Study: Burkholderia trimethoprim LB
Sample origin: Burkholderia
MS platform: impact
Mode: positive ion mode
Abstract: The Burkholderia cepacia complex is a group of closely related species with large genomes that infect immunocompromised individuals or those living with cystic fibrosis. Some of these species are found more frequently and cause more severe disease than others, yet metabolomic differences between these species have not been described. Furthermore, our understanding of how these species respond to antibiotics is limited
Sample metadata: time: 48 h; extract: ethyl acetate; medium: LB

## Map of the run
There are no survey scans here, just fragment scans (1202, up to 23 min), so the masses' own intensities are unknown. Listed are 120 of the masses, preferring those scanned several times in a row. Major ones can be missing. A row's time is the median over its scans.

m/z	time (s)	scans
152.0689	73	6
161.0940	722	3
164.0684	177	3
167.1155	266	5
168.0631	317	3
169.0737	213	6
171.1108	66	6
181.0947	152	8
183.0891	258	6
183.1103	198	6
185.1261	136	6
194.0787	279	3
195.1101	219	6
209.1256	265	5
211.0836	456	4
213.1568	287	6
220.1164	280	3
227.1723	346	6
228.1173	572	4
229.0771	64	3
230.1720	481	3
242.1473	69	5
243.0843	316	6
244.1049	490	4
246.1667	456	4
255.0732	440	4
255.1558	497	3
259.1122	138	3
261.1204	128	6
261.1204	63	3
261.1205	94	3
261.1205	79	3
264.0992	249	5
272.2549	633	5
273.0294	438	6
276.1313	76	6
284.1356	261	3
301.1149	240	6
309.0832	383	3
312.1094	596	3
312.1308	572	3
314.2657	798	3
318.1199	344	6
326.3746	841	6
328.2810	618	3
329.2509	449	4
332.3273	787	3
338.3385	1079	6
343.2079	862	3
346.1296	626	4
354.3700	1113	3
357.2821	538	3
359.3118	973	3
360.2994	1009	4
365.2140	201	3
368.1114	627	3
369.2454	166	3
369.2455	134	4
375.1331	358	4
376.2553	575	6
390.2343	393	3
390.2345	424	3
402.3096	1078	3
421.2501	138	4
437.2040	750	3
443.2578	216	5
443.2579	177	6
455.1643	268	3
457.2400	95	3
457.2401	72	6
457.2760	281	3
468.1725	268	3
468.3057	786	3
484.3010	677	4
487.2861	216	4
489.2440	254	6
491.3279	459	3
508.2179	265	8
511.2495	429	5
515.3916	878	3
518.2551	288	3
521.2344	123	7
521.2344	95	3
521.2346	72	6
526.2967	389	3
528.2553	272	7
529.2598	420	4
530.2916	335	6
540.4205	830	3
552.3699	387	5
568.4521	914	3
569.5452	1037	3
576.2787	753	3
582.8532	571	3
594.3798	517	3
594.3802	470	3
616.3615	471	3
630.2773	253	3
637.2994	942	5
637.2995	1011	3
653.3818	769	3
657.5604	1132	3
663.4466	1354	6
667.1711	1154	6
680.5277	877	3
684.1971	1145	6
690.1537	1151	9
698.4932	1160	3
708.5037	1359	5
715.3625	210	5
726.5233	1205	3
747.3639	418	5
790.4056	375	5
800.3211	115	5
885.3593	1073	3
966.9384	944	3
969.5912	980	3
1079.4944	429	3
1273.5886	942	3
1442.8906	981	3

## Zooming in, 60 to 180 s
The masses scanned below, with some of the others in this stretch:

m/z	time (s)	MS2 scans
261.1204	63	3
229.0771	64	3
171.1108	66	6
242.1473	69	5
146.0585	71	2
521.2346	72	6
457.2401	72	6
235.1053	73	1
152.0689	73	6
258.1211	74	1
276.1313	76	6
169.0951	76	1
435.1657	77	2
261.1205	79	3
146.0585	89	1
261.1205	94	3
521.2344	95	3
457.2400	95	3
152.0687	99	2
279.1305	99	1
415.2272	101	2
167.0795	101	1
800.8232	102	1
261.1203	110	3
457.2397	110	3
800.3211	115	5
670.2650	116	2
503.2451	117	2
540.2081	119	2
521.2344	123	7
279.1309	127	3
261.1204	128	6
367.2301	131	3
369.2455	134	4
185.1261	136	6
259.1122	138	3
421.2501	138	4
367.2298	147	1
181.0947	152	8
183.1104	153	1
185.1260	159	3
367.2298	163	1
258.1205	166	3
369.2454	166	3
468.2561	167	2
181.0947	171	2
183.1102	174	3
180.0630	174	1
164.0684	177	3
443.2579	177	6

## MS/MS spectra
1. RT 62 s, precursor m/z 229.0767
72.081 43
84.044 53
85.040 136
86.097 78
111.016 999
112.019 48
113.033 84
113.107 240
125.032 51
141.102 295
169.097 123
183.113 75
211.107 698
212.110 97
By mass alone: 113.107 C6H13N2+, 86.097 C5H12N+, 85.040 C3H5N2O+, 84.044 C4H6NO+.

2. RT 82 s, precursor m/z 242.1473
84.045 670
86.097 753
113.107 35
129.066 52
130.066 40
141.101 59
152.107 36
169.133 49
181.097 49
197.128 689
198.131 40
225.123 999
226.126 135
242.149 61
Tentatively CC(C)CC1NC(=O)C(CCC(N)=O)NC1=O or a related isomer (C11H19N3O3, [M+H]+). (p = 0.62).
Fragment ions: m/z 84.045 C4H6NO+; m/z 86.097 C5H12N+; m/z 129.066 C5H9N2O2+; m/z 130.066 C9H8N+; m/z 141.101 C7H13N2O+; m/z 169.133 C9H17N2O+; m/z 181.097 C9H13N2O2+; m/z 197.128 C10H17N2O2+; m/z 225.123 C11H17N2O3+; m/z 242.149 precursor

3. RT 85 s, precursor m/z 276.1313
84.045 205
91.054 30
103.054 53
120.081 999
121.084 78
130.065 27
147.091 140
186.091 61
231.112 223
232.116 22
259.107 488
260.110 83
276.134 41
Likely Cyclo(S-Phe-S-Gln), NC(=O)CCC1NC(=O)C(Cc2ccccc2)NC1=O or a close isomer (C14H17N3O3, [M+H]+). (p = 0.74).
Fragment ions: m/z 84.045 C4H6NO+; m/z 103.054 C8H7+; m/z 120.081 C8H10N+; m/z 147.091 C9H11N2+; m/z 186.091 C12H12NO+; m/z 231.112 C13H15N2O2+; m/z 259.107 C14H15N2O3+; m/z 276.134 precursor

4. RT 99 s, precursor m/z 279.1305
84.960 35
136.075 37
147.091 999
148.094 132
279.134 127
[M+H]+ of C14H18N2O4, probably alpha-ribazole, Cc1cc2ncn(C3OC(CO)C(O)C3O)c2cc1C. (p = 0.79).
Candidates for C14H18N2O4 [M+H]+, with the chance of each: alpha-ribazole, Cc1cc2ncn(C3OC(CO)C(O)C3O)c2cc1C (0.79); other (0.21)
Fragment ions: m/z 147.091 C9H11N2+; m/z 279.134 precursor

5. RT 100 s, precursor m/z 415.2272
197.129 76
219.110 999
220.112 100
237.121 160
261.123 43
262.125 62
Ion formula probably C20H32N4NaO4+. (p = 0.80)

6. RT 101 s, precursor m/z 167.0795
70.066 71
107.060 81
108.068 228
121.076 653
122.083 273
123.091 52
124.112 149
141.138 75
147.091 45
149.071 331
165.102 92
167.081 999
C8H11N2O2+; most likely C8H10N2O2 as [M+H]+. No structure assigned. (p = 0.85).
Fragment ions: m/z 70.066 C4H8N+; m/z 107.060 C6H7N2+; m/z 121.076 C7H9N2+; m/z 123.091 C7H11N2+; m/z 149.071 C8H9N2O+; m/z 167.081 precursor

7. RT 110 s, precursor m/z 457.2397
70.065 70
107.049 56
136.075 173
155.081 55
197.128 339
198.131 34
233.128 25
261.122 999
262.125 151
Tentatively Mabetailiamide, CC(C)C1NC(=O)C2CCCN2C(=O)C(Cc2ccc(O)cc2)NC(=O)C2CCCN2C1=O or a related isomer (C24H32N4O5, [M+H]+). (p = 0.60). Likely class: Carboxylic acids and derivatives.
Fragment ions: m/z 70.065 C4H8N+; m/z 107.049 C7H7O+; m/z 136.075 C8H10NO+; m/z 155.081 C7H11N2O2+; m/z 197.128 C10H17N2O2+; m/z 261.122 C14H17N2O3+

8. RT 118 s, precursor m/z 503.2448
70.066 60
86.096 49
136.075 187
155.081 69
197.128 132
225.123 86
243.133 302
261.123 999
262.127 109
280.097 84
Ion formula probably C25H35N4O7+. (p = 0.52).
Fragment ions: m/z 70.066 C4H8N+; m/z 86.096 C5H12N+; m/z 136.075 C8H10NO+; m/z 155.081 C7H11N2O2+; m/z 197.128 C10H17N2O2+; m/z 225.123 C11H17N2O3+; m/z 243.133 C11H19N2O4+; m/z 261.123 C14H17N2O3+; m/z 280.097 C17H14NO3+

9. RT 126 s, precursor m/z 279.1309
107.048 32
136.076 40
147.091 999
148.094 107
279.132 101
[M+H]+ of C14H18N2O4, probably alpha-ribazole, Cc1cc2ncn(C3OC(CO)C(O)C3O)c2cc1C. (p = 0.79).
Candidates for C14H18N2O4 [M+H]+, with the chance of each: alpha-ribazole, Cc1cc2ncn(C3OC(CO)C(O)C3O)c2cc1C (0.79); other (0.21)
Fragment ions: m/z 136.076 C8H10NO+; m/z 147.091 C9H11N2+; m/z 279.132 precursor

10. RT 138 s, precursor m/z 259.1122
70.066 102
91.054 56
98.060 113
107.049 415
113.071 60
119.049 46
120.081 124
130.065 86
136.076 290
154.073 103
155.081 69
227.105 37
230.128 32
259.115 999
By mass alone: 120.081 C8H10N+, 113.071 C5H9N2O+, 91.054 C7H7+, 70.066 C4H8N+.

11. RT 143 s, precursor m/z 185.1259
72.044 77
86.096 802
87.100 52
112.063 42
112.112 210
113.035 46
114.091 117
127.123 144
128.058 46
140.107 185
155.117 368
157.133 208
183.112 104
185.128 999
By mass alone: 86.096 C5H12N+.

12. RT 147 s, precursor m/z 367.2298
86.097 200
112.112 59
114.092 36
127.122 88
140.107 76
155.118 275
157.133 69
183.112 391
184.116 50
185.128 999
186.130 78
By mass alone: 127.122 C7H15N2+, 112.112 C7H14N+, 86.097 C5H12N+.

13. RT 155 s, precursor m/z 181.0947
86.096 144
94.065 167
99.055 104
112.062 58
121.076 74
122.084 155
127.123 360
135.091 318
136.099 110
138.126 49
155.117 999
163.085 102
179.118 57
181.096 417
Ion formula probably C9H13N2O2+.

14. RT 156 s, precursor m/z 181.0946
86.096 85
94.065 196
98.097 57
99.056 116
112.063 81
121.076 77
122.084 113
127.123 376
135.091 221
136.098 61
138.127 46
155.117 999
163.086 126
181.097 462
Ion formula probably C9H13N2O2+. Some main peaks are unassigned, so the spectrum may be mixed.

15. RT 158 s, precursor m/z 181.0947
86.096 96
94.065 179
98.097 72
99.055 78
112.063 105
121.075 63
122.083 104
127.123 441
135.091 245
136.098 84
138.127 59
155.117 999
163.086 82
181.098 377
Ion formula probably C9H13N2O2+. Some main peaks are unassigned, so the spectrum may be mixed.

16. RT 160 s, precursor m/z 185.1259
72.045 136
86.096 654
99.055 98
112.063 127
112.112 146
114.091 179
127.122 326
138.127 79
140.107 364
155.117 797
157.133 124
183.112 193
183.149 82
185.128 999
By mass alone: 127.122 C7H15N2+, 86.096 C5H12N+.

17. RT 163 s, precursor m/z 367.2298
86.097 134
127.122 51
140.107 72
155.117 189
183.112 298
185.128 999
By mass alone: 127.122 C7H15N2+, 86.097 C5H12N+.

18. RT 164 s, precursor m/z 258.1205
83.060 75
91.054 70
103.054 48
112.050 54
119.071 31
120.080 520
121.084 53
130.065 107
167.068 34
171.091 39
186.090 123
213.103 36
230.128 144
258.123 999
C14H16N3O2+; most likely C14H15N3O2 as [M+H]+. No structure assigned. (p = 0.79).
Fragment ions: m/z 83.060 C4H7N2+; m/z 91.054 C7H7+; m/z 103.054 C8H7+; m/z 112.050 C4H6N3O+; m/z 120.080 C8H10N+; m/z 130.065 C9H8N+; m/z 171.091 C11H11N2+; m/z 186.090 C12H12NO+; m/z 213.103 C13H13N2O+; m/z 230.128 C13H16N3O+; m/z 258.123 precursor

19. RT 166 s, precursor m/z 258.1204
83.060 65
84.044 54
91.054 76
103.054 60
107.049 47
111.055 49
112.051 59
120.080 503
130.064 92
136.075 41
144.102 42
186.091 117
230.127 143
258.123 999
C14H16N3O2+; most likely C14H15N3O2 as [M+H]+. No structure assigned. (p = 0.79).
Fragment ions: m/z 83.060 C4H7N2+; m/z 84.044 C4H6NO+; m/z 91.054 C7H7+; m/z 103.054 C8H7+; m/z 107.049 C7H7O+; m/z 111.055 C5H7N2O+; m/z 112.051 C4H6N3O+; m/z 120.080 C8H10N+; m/z 130.064 C9H8N+; m/z 136.075 C8H10NO+; m/z 186.091 C12H12NO+; m/z 230.127 C13H16N3O+; m/z 258.123 precursor

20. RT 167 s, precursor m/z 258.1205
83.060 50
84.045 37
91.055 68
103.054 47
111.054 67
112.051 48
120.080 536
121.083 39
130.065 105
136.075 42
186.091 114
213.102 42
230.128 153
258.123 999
C14H16N3O2+; most likely C14H15N3O2 as [M+H]+. No structure assigned. (p = 0.79).
Fragment ions: m/z 83.060 C4H7N2+; m/z 84.045 C4H6NO+; m/z 91.055 C7H7+; m/z 103.054 C8H7+; m/z 111.054 C5H7N2O+; m/z 112.051 C4H6N3O+; m/z 120.080 C8H10N+; m/z 130.065 C9H8N+; m/z 136.075 C8H10NO+; m/z 186.091 C12H12NO+; m/z 213.102 C13H13N2O+; m/z 230.128 C13H16N3O+; m/z 258.123 precursor

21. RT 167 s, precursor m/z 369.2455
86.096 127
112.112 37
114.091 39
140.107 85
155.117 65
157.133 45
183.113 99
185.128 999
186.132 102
The ion is C18H33N4O4+. This scan alone may not settle the call. (p = 0.96).
Fragment ions: m/z 86.096 C5H12N+; m/z 140.107 C8H14NO+; m/z 155.117 C8H15N2O+; m/z 157.133 C8H17N2O+; m/z 183.113 C9H15N2O2+; m/z 185.128 C9H17N2O2+

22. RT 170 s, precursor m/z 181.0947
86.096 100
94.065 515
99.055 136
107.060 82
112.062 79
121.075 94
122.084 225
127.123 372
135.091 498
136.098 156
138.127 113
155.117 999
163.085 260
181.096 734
Ion formula probably C9H13N2O2+. (p = 0.68).
Fragment ions: m/z 94.065 C6H8N+; m/z 99.055 C4H7N2O+; m/z 107.060 C6H7N2+; m/z 121.075 C7H9N2+; m/z 135.091 C8H11N2+; m/z 163.085 C9H11N2O+; m/z 181.096 precursor

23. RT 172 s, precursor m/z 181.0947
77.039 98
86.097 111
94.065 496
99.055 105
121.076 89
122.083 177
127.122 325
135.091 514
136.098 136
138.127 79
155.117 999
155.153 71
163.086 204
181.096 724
By mass alone: 86.097 C5H12N+.

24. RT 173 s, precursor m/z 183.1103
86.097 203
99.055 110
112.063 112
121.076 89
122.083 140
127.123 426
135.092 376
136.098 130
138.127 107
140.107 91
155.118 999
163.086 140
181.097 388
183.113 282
By mass alone: 127.123 C7H15N2+, 86.097 C5H12N+.

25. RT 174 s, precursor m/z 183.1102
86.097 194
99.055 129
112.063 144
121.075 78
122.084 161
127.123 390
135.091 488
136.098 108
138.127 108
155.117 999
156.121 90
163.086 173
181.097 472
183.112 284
By mass alone: 127.123 C7H15N2+, 86.097 C5H12N+.

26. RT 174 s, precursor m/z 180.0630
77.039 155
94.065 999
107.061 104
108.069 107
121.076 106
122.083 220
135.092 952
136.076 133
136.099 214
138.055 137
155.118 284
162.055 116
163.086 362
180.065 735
By mass alone: 94.065 C6H8N+.

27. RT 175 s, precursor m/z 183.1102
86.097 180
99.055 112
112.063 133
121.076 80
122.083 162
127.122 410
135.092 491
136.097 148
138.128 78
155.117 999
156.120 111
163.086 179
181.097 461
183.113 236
By mass alone: 127.122 C7H15N2+, 86.097 C5H12N+.

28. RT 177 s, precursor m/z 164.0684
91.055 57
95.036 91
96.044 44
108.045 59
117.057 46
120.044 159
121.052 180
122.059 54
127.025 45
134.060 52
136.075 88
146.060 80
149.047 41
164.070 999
C9H10NO2+; most likely C9H9NO2 as [M+H]+. No structure assigned. (p = 0.85).
Candidates for C9H9NO2 [M+H]+, with the chance of each: 3-hydroxy-5-methyl-5,6-dihydrocyclopenta[b]pyridin-7-one, CC1CC(=O)c2ncc(O)cc21 (0.10); CC(=O)C=Cc1cncc(O)c1 (in silico) (0.06); other (0.84)
Fragment ions: m/z 91.055 C7H7+; m/z 96.044 C5H6NO+; m/z 108.045 C6H6NO+; m/z 120.044 C7H6NO+; m/z 122.059 C7H8NO+; m/z 134.060 C8H8NO+; m/z 136.075 C8H10NO+; m/z 146.060 C9H8NO+; m/z 164.070 precursor

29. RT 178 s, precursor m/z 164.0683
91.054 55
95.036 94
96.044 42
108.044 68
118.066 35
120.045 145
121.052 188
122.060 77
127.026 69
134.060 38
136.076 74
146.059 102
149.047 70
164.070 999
Not annotated.

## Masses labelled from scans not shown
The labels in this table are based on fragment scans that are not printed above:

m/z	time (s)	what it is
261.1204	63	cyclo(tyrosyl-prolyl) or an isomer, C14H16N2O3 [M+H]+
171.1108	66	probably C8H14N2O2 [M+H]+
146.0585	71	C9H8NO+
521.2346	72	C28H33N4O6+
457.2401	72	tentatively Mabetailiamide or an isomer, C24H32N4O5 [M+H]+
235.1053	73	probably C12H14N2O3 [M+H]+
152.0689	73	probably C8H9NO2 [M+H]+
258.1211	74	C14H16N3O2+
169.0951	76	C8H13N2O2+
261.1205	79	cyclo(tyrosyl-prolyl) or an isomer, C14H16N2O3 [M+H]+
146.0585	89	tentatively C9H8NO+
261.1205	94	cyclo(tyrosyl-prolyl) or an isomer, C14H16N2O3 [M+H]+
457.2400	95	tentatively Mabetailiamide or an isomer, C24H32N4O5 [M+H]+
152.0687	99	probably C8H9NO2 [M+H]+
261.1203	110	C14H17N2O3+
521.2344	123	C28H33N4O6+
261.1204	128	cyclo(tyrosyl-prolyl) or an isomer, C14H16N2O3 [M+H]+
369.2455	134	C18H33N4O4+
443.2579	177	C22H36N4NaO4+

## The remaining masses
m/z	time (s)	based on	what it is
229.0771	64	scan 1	not assigned
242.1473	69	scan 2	tentatively CC(C)CC1NC(=O)C(CCC(N)=O)NC1=O or an isomer, C11H19N3O3 [M+H]+
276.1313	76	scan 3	likely Cyclo(S-Phe-S-Gln) or an isomer, C14H17N3O3 [M+H]+
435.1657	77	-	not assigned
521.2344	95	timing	probably [2M+H]+ of the molecule that gives 261.1205 (cyclo(tyrosyl-prolyl) or an isomer)
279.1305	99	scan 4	likely alpha-ribazole, C14H18N2O4 [M+H]+
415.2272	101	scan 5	tentatively C20H32N4NaO4+
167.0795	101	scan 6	probably C8H10N2O2 [M+H]+
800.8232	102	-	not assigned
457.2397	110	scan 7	tentatively Mabetailiamide or an isomer, C24H32N4O5 [M+H]+
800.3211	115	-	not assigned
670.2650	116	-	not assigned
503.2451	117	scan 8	tentatively C25H35N4O7+
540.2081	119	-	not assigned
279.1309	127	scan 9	likely alpha-ribazole, C14H18N2O4 [M+H]+
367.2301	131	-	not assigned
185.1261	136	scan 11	not assigned
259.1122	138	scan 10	not assigned
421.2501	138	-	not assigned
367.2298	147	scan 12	not assigned
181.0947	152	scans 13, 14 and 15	tentatively C9H13N2O2+
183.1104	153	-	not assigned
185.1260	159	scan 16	not assigned
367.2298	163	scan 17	not assigned
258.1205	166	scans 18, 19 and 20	probably C14H15N3O2 [M+H]+
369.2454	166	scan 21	probably C18H33N4O4+
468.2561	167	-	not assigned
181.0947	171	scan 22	tentatively C9H13N2O2+
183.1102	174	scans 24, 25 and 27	not assigned
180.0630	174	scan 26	not assigned
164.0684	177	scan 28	probably C9H9NO2 [M+H]+

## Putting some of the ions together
- At 94 s, 2 masses probably come from one molecule, cyclo(tyrosyl-prolyl) or an isomer (C14H16N2O3): 261.1205 [M+H]+ and 521.2344 [2M+H]+.